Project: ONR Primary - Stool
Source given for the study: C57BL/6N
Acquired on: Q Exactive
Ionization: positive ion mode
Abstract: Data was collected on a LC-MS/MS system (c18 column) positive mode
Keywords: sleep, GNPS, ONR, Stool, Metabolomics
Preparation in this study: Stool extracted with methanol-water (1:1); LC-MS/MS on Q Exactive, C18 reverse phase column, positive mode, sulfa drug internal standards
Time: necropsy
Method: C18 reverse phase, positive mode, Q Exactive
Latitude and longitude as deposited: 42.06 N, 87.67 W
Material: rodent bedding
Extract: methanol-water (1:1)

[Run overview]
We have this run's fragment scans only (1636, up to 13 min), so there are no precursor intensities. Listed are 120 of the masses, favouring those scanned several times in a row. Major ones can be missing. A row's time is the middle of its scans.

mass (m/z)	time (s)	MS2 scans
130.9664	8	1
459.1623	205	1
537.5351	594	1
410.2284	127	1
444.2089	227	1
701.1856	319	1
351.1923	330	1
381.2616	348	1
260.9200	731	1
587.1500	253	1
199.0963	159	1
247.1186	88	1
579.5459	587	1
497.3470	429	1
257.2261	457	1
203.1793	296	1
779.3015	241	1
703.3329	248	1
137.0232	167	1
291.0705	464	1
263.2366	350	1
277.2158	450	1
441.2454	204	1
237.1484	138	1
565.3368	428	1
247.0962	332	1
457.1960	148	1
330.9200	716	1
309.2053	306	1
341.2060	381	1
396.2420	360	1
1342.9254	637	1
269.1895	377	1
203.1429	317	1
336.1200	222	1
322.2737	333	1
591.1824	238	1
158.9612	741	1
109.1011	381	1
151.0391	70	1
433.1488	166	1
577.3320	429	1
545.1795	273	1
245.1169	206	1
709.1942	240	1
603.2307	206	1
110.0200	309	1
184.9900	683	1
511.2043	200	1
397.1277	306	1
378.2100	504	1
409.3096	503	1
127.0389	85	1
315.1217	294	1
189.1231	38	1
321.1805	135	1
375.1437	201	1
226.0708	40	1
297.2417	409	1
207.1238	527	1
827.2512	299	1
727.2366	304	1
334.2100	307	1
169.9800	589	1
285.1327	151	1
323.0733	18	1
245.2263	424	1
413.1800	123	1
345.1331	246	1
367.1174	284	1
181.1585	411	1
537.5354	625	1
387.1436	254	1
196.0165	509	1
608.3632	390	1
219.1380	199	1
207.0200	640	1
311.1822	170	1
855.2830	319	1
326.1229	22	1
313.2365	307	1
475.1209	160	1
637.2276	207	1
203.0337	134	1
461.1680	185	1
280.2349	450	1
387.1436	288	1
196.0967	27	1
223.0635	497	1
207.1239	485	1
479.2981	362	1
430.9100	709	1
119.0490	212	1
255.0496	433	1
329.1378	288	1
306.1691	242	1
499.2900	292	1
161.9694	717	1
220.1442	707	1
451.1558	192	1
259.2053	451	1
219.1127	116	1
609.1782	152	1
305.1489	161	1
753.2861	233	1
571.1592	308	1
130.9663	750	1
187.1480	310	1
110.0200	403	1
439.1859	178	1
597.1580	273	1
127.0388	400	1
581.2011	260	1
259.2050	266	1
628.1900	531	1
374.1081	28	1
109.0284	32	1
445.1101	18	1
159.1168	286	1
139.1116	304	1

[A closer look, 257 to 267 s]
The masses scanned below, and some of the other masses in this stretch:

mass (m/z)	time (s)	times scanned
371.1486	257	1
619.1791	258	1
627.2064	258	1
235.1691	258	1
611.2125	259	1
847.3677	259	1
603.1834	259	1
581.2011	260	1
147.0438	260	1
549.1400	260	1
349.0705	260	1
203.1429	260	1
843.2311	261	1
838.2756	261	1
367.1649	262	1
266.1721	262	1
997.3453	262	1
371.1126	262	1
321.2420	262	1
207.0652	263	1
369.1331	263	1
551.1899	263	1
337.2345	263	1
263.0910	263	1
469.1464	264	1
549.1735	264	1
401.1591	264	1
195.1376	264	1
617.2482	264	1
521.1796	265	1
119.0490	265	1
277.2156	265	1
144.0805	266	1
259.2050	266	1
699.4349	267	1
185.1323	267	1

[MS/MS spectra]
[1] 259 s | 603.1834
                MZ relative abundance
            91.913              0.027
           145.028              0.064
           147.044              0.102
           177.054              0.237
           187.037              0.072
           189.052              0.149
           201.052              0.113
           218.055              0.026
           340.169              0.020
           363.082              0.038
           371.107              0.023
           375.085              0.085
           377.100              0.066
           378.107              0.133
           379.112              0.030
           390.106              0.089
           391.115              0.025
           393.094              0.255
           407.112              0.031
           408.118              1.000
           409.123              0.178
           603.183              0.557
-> C31H32NaO11+; most likely C31H32O11 as [M+Na]+. No structure assigned. (p = 0.98). Likely class: 2-arylbenzofuran flavonoids.
Candidates for C31H32O11 [M+Na]+, with the chance of each:
  16% COc1cc(C(=O)C(CO)Oc2c(OC)cc(C3Oc4c(OC)cc(C=CC=O)cc4C3CO)cc2OC)ccc1O (in silico)
  84% not listed
Assigned peaks:
  603.183 C31H32NaO11+ (precursor)
  408.118 C21H21NaO7+•
  393.094 C20H18NaO7+
  378.107 C20H19NaO6+•
  377.100 C20H18NaO6+
  201.052 C10H10NaO3+
  189.052 C9H10NaO3+
  187.037 C9H8NaO3+
  177.054 C10H9O3+
  147.044 C9H7O2+
  145.028 C9H5O2+

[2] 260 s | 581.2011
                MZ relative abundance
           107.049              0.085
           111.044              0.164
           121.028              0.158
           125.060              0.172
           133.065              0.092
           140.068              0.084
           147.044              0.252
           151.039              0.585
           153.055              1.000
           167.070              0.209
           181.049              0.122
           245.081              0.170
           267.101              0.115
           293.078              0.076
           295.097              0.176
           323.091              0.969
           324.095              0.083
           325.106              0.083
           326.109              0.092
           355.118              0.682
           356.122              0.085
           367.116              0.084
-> Elutes with scan 1, and together they fit one molecule, C31H32O11, as [M+Na]+ there and [M+H]+ here. That would make the ion C31H33O11+.
Assigned peaks:
  367.116 C21H19O6+
  355.118 C20H19O6+
  325.106 C19H17O5+
  323.091 C19H15O5+
  295.097 C18H15O4+
  267.101 C17H15O3+
  245.081 C14H13O4+
  181.049 C9H9O4+
  167.070 C9H11O3+
  153.055 C8H9O3+
  151.039 C8H7O3+
  147.044 C9H7O2+
  133.065 C9H9O+
  125.060 C7H9O2+
  121.028 C7H5O2+
  111.044 C6H7O2+
  107.049 C7H7O+

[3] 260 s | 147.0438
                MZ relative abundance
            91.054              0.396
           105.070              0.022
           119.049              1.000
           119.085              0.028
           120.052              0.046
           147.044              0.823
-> The ion is C9H7O2+. (p = 1.00).
Assigned peaks:
  147.044 C9H7O2+ (precursor)
  119.049 C8H7O+ (CO lost)
  91.054 C7H7+ (C2O2 lost)

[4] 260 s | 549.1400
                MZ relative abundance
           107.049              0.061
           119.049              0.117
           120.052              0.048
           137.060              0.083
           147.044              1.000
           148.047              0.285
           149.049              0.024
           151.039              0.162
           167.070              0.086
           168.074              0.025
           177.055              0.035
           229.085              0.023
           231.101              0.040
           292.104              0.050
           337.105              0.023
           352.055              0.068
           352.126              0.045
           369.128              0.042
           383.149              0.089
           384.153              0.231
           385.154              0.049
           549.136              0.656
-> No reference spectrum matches. Formula: undetermined. Low-mass fragments fit 137.060 C8H9O2+, 107.049 C7H7O+.

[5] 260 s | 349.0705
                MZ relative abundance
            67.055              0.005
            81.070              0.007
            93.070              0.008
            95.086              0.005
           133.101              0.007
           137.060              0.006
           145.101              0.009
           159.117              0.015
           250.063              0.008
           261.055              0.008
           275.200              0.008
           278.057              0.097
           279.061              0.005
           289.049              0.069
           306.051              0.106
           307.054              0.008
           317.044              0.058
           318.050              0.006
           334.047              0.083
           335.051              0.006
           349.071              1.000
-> Best ion formula, uncertain: C20H13O6+. (p = 0.70).
Assigned peaks:
  349.071 C20H13O6+ (precursor)
  334.047 C19H10O6+•
  306.051 C18H10O5+•
  278.057 C17H10O4+•
  261.055 C17H9O3+ (C3H4O3 lost)

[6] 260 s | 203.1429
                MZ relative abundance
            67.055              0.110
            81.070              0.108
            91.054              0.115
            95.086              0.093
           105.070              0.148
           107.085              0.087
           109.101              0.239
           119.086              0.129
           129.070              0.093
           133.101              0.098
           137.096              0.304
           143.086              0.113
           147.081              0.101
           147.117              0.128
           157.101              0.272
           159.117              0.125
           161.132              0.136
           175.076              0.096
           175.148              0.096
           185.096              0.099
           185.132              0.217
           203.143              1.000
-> The ion is C14H19O+. (p = 0.99).
Assigned peaks:
  203.143 C14H19O+ (precursor)
  185.132 C14H17+ (H2O lost)
  175.148 C13H19+ (CO lost)
  161.132 C12H17+ (C2H2O lost)
  159.117 C12H15+ (C2H4O lost)
  157.101 C12H13+ (C2H6O lost)
  147.117 C11H15+ (C3H4O lost)
  147.081 C10H11O+ (C4H8 lost)
  143.086 C11H11+ (C3H8O lost)
  137.096 C9H13O+ (C5H6 lost)
  133.101 C10H13+ (C4H6O lost)
  129.070 C10H9+ (C4H10O lost)
  119.086 C9H11+ (C5H8O lost)
  109.101 C8H13+ (C6H6O lost)
  107.085 C8H11+ (C6H8O lost)
  105.070 C8H9+ (C6H10O lost)
  95.086 C7H11+
  91.054 C7H7+
  81.070 C6H9+
  67.055 C5H7+

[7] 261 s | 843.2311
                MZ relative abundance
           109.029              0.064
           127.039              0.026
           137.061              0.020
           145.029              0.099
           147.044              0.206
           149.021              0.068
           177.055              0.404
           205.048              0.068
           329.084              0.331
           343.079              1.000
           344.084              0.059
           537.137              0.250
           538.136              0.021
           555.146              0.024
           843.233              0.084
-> Smiglaside C (Not validated), COc1cc(C=CC(=O)OCC2OC(CO)(OC3OC(COC(C)=O)C(OC(C)=O)C(O)C3OC(C)=O)C(OC(=O)C=Cc3ccc(O)c(OC)c3)C2O)ccc1O or a close isomer (C38H44O20, [M+Na]+). (p = 0.92). Likely class: Carboxylic acids and derivatives.
Candidates for C38H44O20 [M+Na]+, with the chance of each:
  41% Smiglaside C (Not validated), COc1cc(C=CC(=O)OCC2OC(CO)(OC3OC(COC(C)=O)C(OC(C)=O)C(O)C3OC(C)=O)C(OC(=O)C=Cc3ccc(O)c(OC)c3)C2O)ccc1O
  4% COc1cc(C=CC(=O)OCC2OC(COC(C)=O)(OC3OC(COC(C)=O)C(O)C(O)C3OC(C)=O)C(OC(=O)C=Cc3ccc(O)c(OC)c3)C2O)ccc1O
  55% not listed
Assigned peaks:
  843.233 C38H44NaO20+ (precursor)
  343.079 C16H16NaO7+
  329.084 C12H18NaO9+
  205.048 C9H10NaO4+
  177.055 C10H9O3+
  149.021 C6H6NaO3+
  147.044 C9H7O2+
  145.029 C9H5O2+
  109.029 C6H5O2+

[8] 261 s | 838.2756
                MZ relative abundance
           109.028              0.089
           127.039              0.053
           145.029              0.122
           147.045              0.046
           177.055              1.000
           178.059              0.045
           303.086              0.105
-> Comes out with scan 7, and the two masses fit one molecule, C38H44O20, as [M+Na]+ there and [M+NH4]+ here. Smiglaside C (Not validated), COc1cc(C=CC(=O)OCC2OC(CO)(OC3OC(COC(C)=O)C(OC(C)=O)C(O)C3OC(C)=O)C(OC(=O)C=Cc3ccc(O)c(OC)c3)C2O)ccc1O or a close isomer (C38H44O20, [M+NH4]+). (p = 0.99). Likely class: Carboxylic acids and derivatives.
Candidates for C38H44O20 [M+NH4]+, with the chance of each:
  35% Smiglaside C (Not validated), COc1cc(C=CC(=O)OCC2OC(CO)(OC3OC(COC(C)=O)C(OC(C)=O)C(O)C3OC(C)=O)C(OC(=O)C=Cc3ccc(O)c(OC)c3)C2O)ccc1O
  3% COc1cc(C=CC(=O)OCC2OC(COC(C)=O)(OC3OC(COC(C)=O)C(O)C(O)C3O)C(OC(=O)C=Cc3ccc(O)c(OC)c3)C2OC(C)=O)ccc1O
  62% not listed
Assigned peaks:
  303.086 C16H15O6+
  177.055 C10H9O3+
  147.045 C9H7O2+
  145.029 C9H5O2+
  127.039 C6H7O3+
  109.028 C6H5O2+

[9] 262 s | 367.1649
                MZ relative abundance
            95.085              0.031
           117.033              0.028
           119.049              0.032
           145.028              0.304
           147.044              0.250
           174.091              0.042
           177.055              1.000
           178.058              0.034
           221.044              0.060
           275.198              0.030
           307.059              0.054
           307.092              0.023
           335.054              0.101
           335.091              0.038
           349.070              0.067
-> Tentatively COc1ccc2[nH]cc(CCNC(=O)C=Cc3ccc(O)c(OC)c3)c2c1 (C21H22N2O4, [M+H]+). (p = 0.56).
Candidates for C21H22N2O4 [M+H]+, with the chance of each:
  56% COc1ccc2[nH]cc(CCNC(=O)C=Cc3ccc(O)c(OC)c3)c2c1
  44% not listed
Assigned peaks:
  177.055 C10H9O3+
  174.091 C11H12NO+
  147.044 C9H7O2+
  145.028 C9H5O2+

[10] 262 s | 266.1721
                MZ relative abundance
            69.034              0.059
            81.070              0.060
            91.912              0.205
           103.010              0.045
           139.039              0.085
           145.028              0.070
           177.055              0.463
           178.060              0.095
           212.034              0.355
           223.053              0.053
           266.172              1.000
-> The ion is C13H25NNaO3+. This ion alone may not settle the call. Some main peaks are unassigned, so the spectrum may be mixed.

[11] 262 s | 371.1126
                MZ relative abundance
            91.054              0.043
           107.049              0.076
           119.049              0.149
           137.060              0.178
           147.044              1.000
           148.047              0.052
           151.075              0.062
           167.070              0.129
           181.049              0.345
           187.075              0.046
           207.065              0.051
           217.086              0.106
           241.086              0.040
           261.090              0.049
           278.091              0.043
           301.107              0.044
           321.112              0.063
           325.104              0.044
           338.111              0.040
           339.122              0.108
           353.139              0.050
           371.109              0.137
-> The ion is C20H19O7+. (p = 0.99). Likely class: Cinnamic acids and derivatives.
Assigned peaks:
  371.109 C20H19O7+ (precursor)
  301.107 C17H17O5+ (C3H2O2 lost)
  261.090 C18H13O2+
  217.086 C13H13O3+
  207.065 C11H11O4+
  187.075 C12H11O2+
  181.049 C9H9O4+
  167.070 C9H11O3+
  151.075 C9H11O2+
  147.044 C9H7O2+
  137.060 C8H9O2+
  119.049 C8H7O+
  107.049 C7H7O+
  91.054 C7H7+

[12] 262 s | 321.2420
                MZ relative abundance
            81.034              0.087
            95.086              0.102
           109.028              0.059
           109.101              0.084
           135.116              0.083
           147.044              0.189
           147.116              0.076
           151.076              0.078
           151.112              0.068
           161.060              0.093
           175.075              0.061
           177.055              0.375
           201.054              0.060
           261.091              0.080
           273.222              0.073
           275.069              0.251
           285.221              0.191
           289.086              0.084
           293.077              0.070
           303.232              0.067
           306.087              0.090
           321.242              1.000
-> The ion is C20H33O3+. (p = 0.97).
Candidates, with the chance of each:
  8% 11-Deoxy-PGE1, CCCCCC(O)C=CC1CCC(=O)C1CCCCCCC(=O)O as [M+H-H2O]+
  4% Virescenol A, C=CC1(C)CCC2C(=CCC3C2(C)CC(O)C(O)C3(C)CO)C1 as [M+H]+
  88% not listed
Assigned peaks:
  321.242 C20H33O3+ (precursor)
  303.232 C20H31O2+ (H2O lost)
  285.221 C20H29O+ (2 H2O lost)
  273.222 C19H29O+ (CH4O2 lost)
  175.075 C11H11O2+
  161.060 C10H9O2+
  151.112 C10H15O+
  151.076 C9H11O2+
  147.116 C11H15+
  147.044 C9H7O2+
  135.116 C10H15+
  109.101 C8H13+
  109.028 C6H5O2+
  95.086 C7H11+
  81.034 C5H5O+

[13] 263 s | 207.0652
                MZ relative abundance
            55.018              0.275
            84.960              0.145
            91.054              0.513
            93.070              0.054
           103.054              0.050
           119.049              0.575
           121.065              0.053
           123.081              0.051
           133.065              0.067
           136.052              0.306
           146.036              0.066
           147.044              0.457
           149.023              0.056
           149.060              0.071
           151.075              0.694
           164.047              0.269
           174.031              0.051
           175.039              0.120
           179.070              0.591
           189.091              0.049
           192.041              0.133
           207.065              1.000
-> The ion is C11H11O4+. (p = 1.00).
Assigned peaks:
  207.065 C11H11O4+ (precursor)
  192.041 C10H8O4+•
  179.070 C10H11O3+ (CO lost)
  175.039 C10H7O3+ (CH4O lost)
  164.047 C9H8O3+•
  151.075 C9H11O2+ (C2O2 lost)
  149.060 C9H9O2+ (C2H2O2 lost)
  149.023 C8H5O3+ (C3H6O lost)
  147.044 C9H7O2+ (C2H4O2 lost)
  136.052 C8H8O2+•
  133.065 C9H9O+ (C2H2O3 lost)
  123.081 C8H11O+ (C3O3 lost)
  121.065 C8H9O+ (C3H2O3 lost)
  119.049 C8H7O+ (C3H4O3 lost)
  103.054 C8H7+
  93.070 C7H9+
  91.054 C7H7+
  55.018 C3H3O+

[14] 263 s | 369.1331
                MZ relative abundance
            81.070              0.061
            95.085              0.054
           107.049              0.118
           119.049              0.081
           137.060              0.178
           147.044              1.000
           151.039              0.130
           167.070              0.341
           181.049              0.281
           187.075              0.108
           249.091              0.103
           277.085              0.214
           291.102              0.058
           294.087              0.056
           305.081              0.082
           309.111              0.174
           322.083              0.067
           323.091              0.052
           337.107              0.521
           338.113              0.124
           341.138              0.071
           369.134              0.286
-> Best ion formula, uncertain: C21H21O6+. (p = 0.78).
Assigned peaks:
  369.134 C21H21O6+ (precursor)
  341.138 C20H21O5+ (CO lost)
  337.107 C20H17O5+ (CH4O lost)
  323.091 C19H15O5+ (C2H6O lost)
  309.111 C19H17O4+ (C2H4O2 lost)
  305.081 C19H13O4+
  291.102 C19H15O3+ (C2H6O3 lost)
  277.085 C18H13O3+ (C3H8O3 lost)
  249.091 C17H13O2+
  187.075 C12H11O2+
  181.049 C9H9O4+
  167.070 C9H11O3+
  151.039 C8H7O3+
  147.044 C9H7O2+
  137.060 C8H9O2+
  119.049 C8H7O+
  107.049 C7H7O+
  95.085 C7H11+
  81.070 C6H9+

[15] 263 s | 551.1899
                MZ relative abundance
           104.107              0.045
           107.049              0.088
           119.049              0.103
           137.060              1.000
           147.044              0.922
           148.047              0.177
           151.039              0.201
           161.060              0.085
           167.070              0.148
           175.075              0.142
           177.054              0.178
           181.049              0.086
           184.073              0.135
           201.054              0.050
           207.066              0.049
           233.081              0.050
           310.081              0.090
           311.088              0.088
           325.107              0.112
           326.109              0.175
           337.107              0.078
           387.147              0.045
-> C30H31O10+; most likely C30H30O10 as [M+H]+. No structure assigned. (p = 0.94).
Assigned peaks:
  337.107 C20H17O5+
  325.107 C19H17O5+
  233.081 C13H13O4+
  207.066 C11H11O4+
  201.054 C12H9O3+
  181.049 C9H9O4+
  177.054 C10H9O3+
  175.075 C11H11O2+
  167.070 C9H11O3+
  161.060 C10H9O2+
  151.039 C8H7O3+
  147.044 C9H7O2+
  137.060 C8H9O2+
  119.049 C8H7O+
  107.049 C7H7O+

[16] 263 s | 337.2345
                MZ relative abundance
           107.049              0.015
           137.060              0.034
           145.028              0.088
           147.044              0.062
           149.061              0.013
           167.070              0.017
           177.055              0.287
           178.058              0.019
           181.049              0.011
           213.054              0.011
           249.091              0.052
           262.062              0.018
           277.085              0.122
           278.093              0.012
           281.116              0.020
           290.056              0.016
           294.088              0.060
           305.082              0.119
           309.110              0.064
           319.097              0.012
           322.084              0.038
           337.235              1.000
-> Best ion formula, uncertain: C18H34NaO4+. This ion alone may not settle the call.

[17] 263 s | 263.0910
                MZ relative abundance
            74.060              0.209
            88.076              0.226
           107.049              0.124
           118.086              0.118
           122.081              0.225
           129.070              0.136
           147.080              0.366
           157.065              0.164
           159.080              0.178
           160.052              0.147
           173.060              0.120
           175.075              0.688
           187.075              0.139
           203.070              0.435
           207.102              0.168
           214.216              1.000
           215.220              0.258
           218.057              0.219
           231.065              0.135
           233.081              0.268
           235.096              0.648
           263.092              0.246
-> Best ion formula, uncertain: C14H15O5+. This ion alone may not settle the call. (p = 0.64).
Assigned peaks:
  263.092 C14H15O5+ (precursor)
  235.096 C13H15O4+ (CO lost)
  233.081 C13H13O4+ (CH2O lost)
  231.065 C13H11O4+ (CH4O lost)
  218.057 C12H10O4+•
  207.102 C12H15O3+ (C2O2 lost)
  203.070 C12H11O3+ (C2H4O2 lost)
  187.075 C12H11O2+ (C2H4O3 lost)
  175.075 C11H11O2+ (C3H4O3 lost)
  173.060 C11H9O2+ (C3H6O3 lost)
  160.052 C10H8O2+•
  159.080 C11H11O+
  157.065 C11H9O+
  147.080 C10H11O+
  129.070 C10H9+
  107.049 C7H7O+

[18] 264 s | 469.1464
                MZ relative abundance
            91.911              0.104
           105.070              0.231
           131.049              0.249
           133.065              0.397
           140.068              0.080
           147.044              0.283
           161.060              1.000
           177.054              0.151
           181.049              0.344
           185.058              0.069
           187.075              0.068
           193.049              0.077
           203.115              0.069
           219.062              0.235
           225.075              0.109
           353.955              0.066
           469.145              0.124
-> The ion is C23H26NaO9+. This ion alone may not settle the call. (p = 0.94).
Assigned peaks:
  469.145 C23H26NaO9+ (precursor)
  225.075 C11H13O5+
  219.062 C10H12NaO4+
  193.049 C10H9O4+
  187.075 C12H11O2+
  181.049 C9H9O4+
  177.054 C10H9O3+
  161.060 C10H9O2+
  147.044 C9H7O2+
  133.065 C9H9O+
  131.049 C9H7O+
  105.070 C8H9+

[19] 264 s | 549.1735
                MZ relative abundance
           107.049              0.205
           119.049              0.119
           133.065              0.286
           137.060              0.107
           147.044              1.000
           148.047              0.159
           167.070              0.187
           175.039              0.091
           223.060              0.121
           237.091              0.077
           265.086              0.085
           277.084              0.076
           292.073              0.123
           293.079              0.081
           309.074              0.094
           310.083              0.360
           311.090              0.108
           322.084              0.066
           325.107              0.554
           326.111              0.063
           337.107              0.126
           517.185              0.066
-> C30H29O10+; most likely C30H28O10 as [M+H]+. No structure assigned. (p = 0.86).
Assigned peaks:
  337.107 C20H17O5+
  325.107 C19H17O5+
  310.083 C18H14O5+•
  293.079 C18H13O4+
  292.073 C18H12O4+•
  265.086 C17H13O3+
  237.091 C16H13O2+
  223.060 C11H11O5+
  175.039 C10H7O3+
  167.070 C9H11O3+
  147.044 C9H7O2+
  137.060 C8H9O2+
  133.065 C9H9O+
  119.049 C8H7O+
  107.049 C7H7O+

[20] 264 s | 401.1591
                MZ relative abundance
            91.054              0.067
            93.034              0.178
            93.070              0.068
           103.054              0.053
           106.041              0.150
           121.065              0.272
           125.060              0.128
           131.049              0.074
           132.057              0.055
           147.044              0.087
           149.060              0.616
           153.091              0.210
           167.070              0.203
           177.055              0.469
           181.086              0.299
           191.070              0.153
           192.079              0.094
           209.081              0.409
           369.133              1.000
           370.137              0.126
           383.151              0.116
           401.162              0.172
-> The ion is C22H25O7+. (p = 1.00).
Assigned peaks:
  401.162 C22H25O7+ (precursor)
  369.133 C21H21O6+ (CH4O lost)
  209.081 C11H13O4+
  191.070 C11H11O3+
  181.086 C10H13O3+
  177.055 C10H9O3+
  167.070 C9H11O3+
  153.091 C9H13O2+
  149.060 C9H9O2+
  147.044 C9H7O2+
  131.049 C9H7O+
  125.060 C7H9O2+
  121.065 C8H9O+
  106.041 C7H6O+•
  103.054 C8H7+
  93.070 C7H9+
  93.034 C6H5O+
  91.054 C7H7+

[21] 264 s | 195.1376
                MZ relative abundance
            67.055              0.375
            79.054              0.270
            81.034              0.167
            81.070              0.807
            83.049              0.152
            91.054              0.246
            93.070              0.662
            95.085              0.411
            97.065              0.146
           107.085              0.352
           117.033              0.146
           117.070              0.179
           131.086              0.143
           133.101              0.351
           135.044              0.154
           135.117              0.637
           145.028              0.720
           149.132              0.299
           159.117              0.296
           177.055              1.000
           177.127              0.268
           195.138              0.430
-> The ion is C12H19O2+. (p = 1.00).
Assigned peaks:
  195.138 C12H19O2+ (precursor)
  177.127 C12H17O+ (H2O lost)
  159.117 C12H15+ (2 H2O lost)
  149.132 C11H17+ (CH2O2 lost)
  135.117 C10H15+ (C2H4O2 lost)
  133.101 C10H13+ (C2H6O2 lost)
  131.086 C10H11+
  117.070 C9H9+
  107.085 C8H11+ (C4H8O2 lost)
  97.065 C6H9O+ (C6H10O lost)
  95.085 C7H11+
  93.070 C7H9+
  91.054 C7H7+
  83.049 C5H7O+
  81.070 C6H9+
  81.034 C5H5O+
  79.054 C6H7+
  67.055 C5H7+

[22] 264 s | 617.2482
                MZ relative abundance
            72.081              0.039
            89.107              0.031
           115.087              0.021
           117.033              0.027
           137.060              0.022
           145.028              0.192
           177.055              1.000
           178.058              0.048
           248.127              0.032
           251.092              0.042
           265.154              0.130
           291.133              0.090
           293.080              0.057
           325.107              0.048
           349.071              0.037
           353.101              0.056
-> Level 3: related to the [M+H]+ ion of Diferuloyl putrescine, COc1cc(C=CC(=O)NCCCCNC(=O)C=Cc2ccc(O)c(OC)c2)ccc1O, with +C10H8O3 (+176.0473 Da). (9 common, 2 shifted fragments) Ion C34H37N2O9+, neutral C34H36N2O9. Suggests a feruloyl group added. Treat the relationship as a lead only.
Assigned peaks:
  353.101 C20H17O6+
  325.107 C19H17O5+
  293.080 C18H13O4+
  291.133 C15H19N2O4+
  265.154 C14H21N2O3+
  248.127 C14H18NO3+
  177.055 C10H9O3+
  145.028 C9H5O2+
  117.033 C8H5O+
  115.087 C5H11N2O+

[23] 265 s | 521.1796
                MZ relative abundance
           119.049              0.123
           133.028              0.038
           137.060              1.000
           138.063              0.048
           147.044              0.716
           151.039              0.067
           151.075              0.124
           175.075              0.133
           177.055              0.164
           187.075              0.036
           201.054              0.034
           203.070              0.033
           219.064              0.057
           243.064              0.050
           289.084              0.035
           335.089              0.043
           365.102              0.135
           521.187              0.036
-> C29H29O9+; most likely C29H28O9 as [M+H]+. No structure assigned. (p = 0.96).
Assigned peaks:
  365.102 C21H17O6+
  219.064 C12H11O4+
  177.055 C10H9O3+
  175.075 C11H11O2+
  151.075 C9H11O2+
  151.039 C8H7O3+
  147.044 C9H7O2+
  137.060 C8H9O2+
  119.049 C8H7O+

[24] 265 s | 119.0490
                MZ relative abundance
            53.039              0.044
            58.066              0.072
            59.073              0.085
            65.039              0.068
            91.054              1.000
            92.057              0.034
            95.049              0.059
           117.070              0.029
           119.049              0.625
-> The ion is C8H7O+. (p = 1.00).
Assigned peaks:
  119.049 C8H7O+ (precursor)
  91.054 C7H7+ (CO lost)
  65.039 C5H5+ (C3H2O lost)
  53.039 C4H5+ (C4H2O lost)

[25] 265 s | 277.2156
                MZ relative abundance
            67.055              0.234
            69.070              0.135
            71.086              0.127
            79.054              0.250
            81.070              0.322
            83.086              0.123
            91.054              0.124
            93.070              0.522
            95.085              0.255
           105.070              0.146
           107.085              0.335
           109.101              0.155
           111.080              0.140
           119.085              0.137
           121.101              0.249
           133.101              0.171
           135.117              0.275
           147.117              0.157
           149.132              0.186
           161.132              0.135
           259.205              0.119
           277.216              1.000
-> The ion is C18H29O2+. (p = 1.00).
Assigned peaks:
  277.216 C18H29O2+ (precursor)
  259.205 C18H27O+ (H2O lost)
  161.132 C12H17+
  149.132 C11H17+
  147.117 C11H15+
  135.117 C10H15+
  133.101 C10H13+
  121.101 C9H13+
  119.085 C9H11+
  111.080 C7H11O+
  109.101 C8H13+
  107.085 C8H11+
  105.070 C8H9+
  95.085 C7H11+
  93.070 C7H9+
  91.054 C7H7+
  83.086 C6H11+
  81.070 C6H9+
  79.054 C6H7+
  71.086 C5H11+
  69.070 C5H9+
  67.055 C5H7+

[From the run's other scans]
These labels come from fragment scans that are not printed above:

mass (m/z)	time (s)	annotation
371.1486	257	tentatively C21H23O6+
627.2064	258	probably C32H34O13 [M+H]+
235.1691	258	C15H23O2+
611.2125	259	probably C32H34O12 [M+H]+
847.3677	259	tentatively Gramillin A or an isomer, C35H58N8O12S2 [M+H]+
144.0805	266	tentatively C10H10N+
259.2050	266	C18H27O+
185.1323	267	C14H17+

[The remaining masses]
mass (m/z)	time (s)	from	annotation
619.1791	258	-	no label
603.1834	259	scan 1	probably C31H32O11 [M+Na]+
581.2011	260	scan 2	tentatively C31H33O11+
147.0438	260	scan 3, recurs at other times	C9H7O2+ (perhaps background, or a peak's tail)
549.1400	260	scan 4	no label
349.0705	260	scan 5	tentatively C20H13O6+
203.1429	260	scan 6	C14H19O+
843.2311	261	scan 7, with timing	probably [M+Na]+ of the molecule that gives 838.2756 (Smiglaside C (Not validated) or an isomer)
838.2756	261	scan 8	Smiglaside C (Not validated) or an isomer, C38H44O20 [M+NH4]+
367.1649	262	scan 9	tentatively COc1ccc2[nH]cc(CCNC(=O)C=Cc3ccc(O)c(OC)c3)c2c1, C21H22N2O4 [M+H]+
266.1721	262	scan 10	probably C13H25NNaO3+ (the spectrum may be mixed)
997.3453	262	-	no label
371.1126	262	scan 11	C20H19O7+
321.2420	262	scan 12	C20H33O3+
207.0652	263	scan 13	C11H11O4+
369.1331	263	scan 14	tentatively C21H21O6+
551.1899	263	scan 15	probably C30H30O10 [M+H]+
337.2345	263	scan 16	tentatively C18H34NaO4+
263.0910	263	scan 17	tentatively C14H15O5+
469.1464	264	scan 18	probably C23H26NaO9+
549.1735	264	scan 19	probably C30H28O10 [M+H]+
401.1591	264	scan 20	C22H25O7+
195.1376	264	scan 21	C12H19O2+
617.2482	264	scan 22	probably C34H36N2O9 [M+H]+
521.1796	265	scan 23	probably C29H28O9 [M+H]+
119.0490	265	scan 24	C8H7O+
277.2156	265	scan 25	C18H29O2+
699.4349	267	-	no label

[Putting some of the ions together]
- At 261 s, 2 masses probably come from one molecule, Smiglaside C (Not validated) or an isomer (C38H44O20): 838.2756 [M+NH4]+ and 843.2311 [M+Na]+.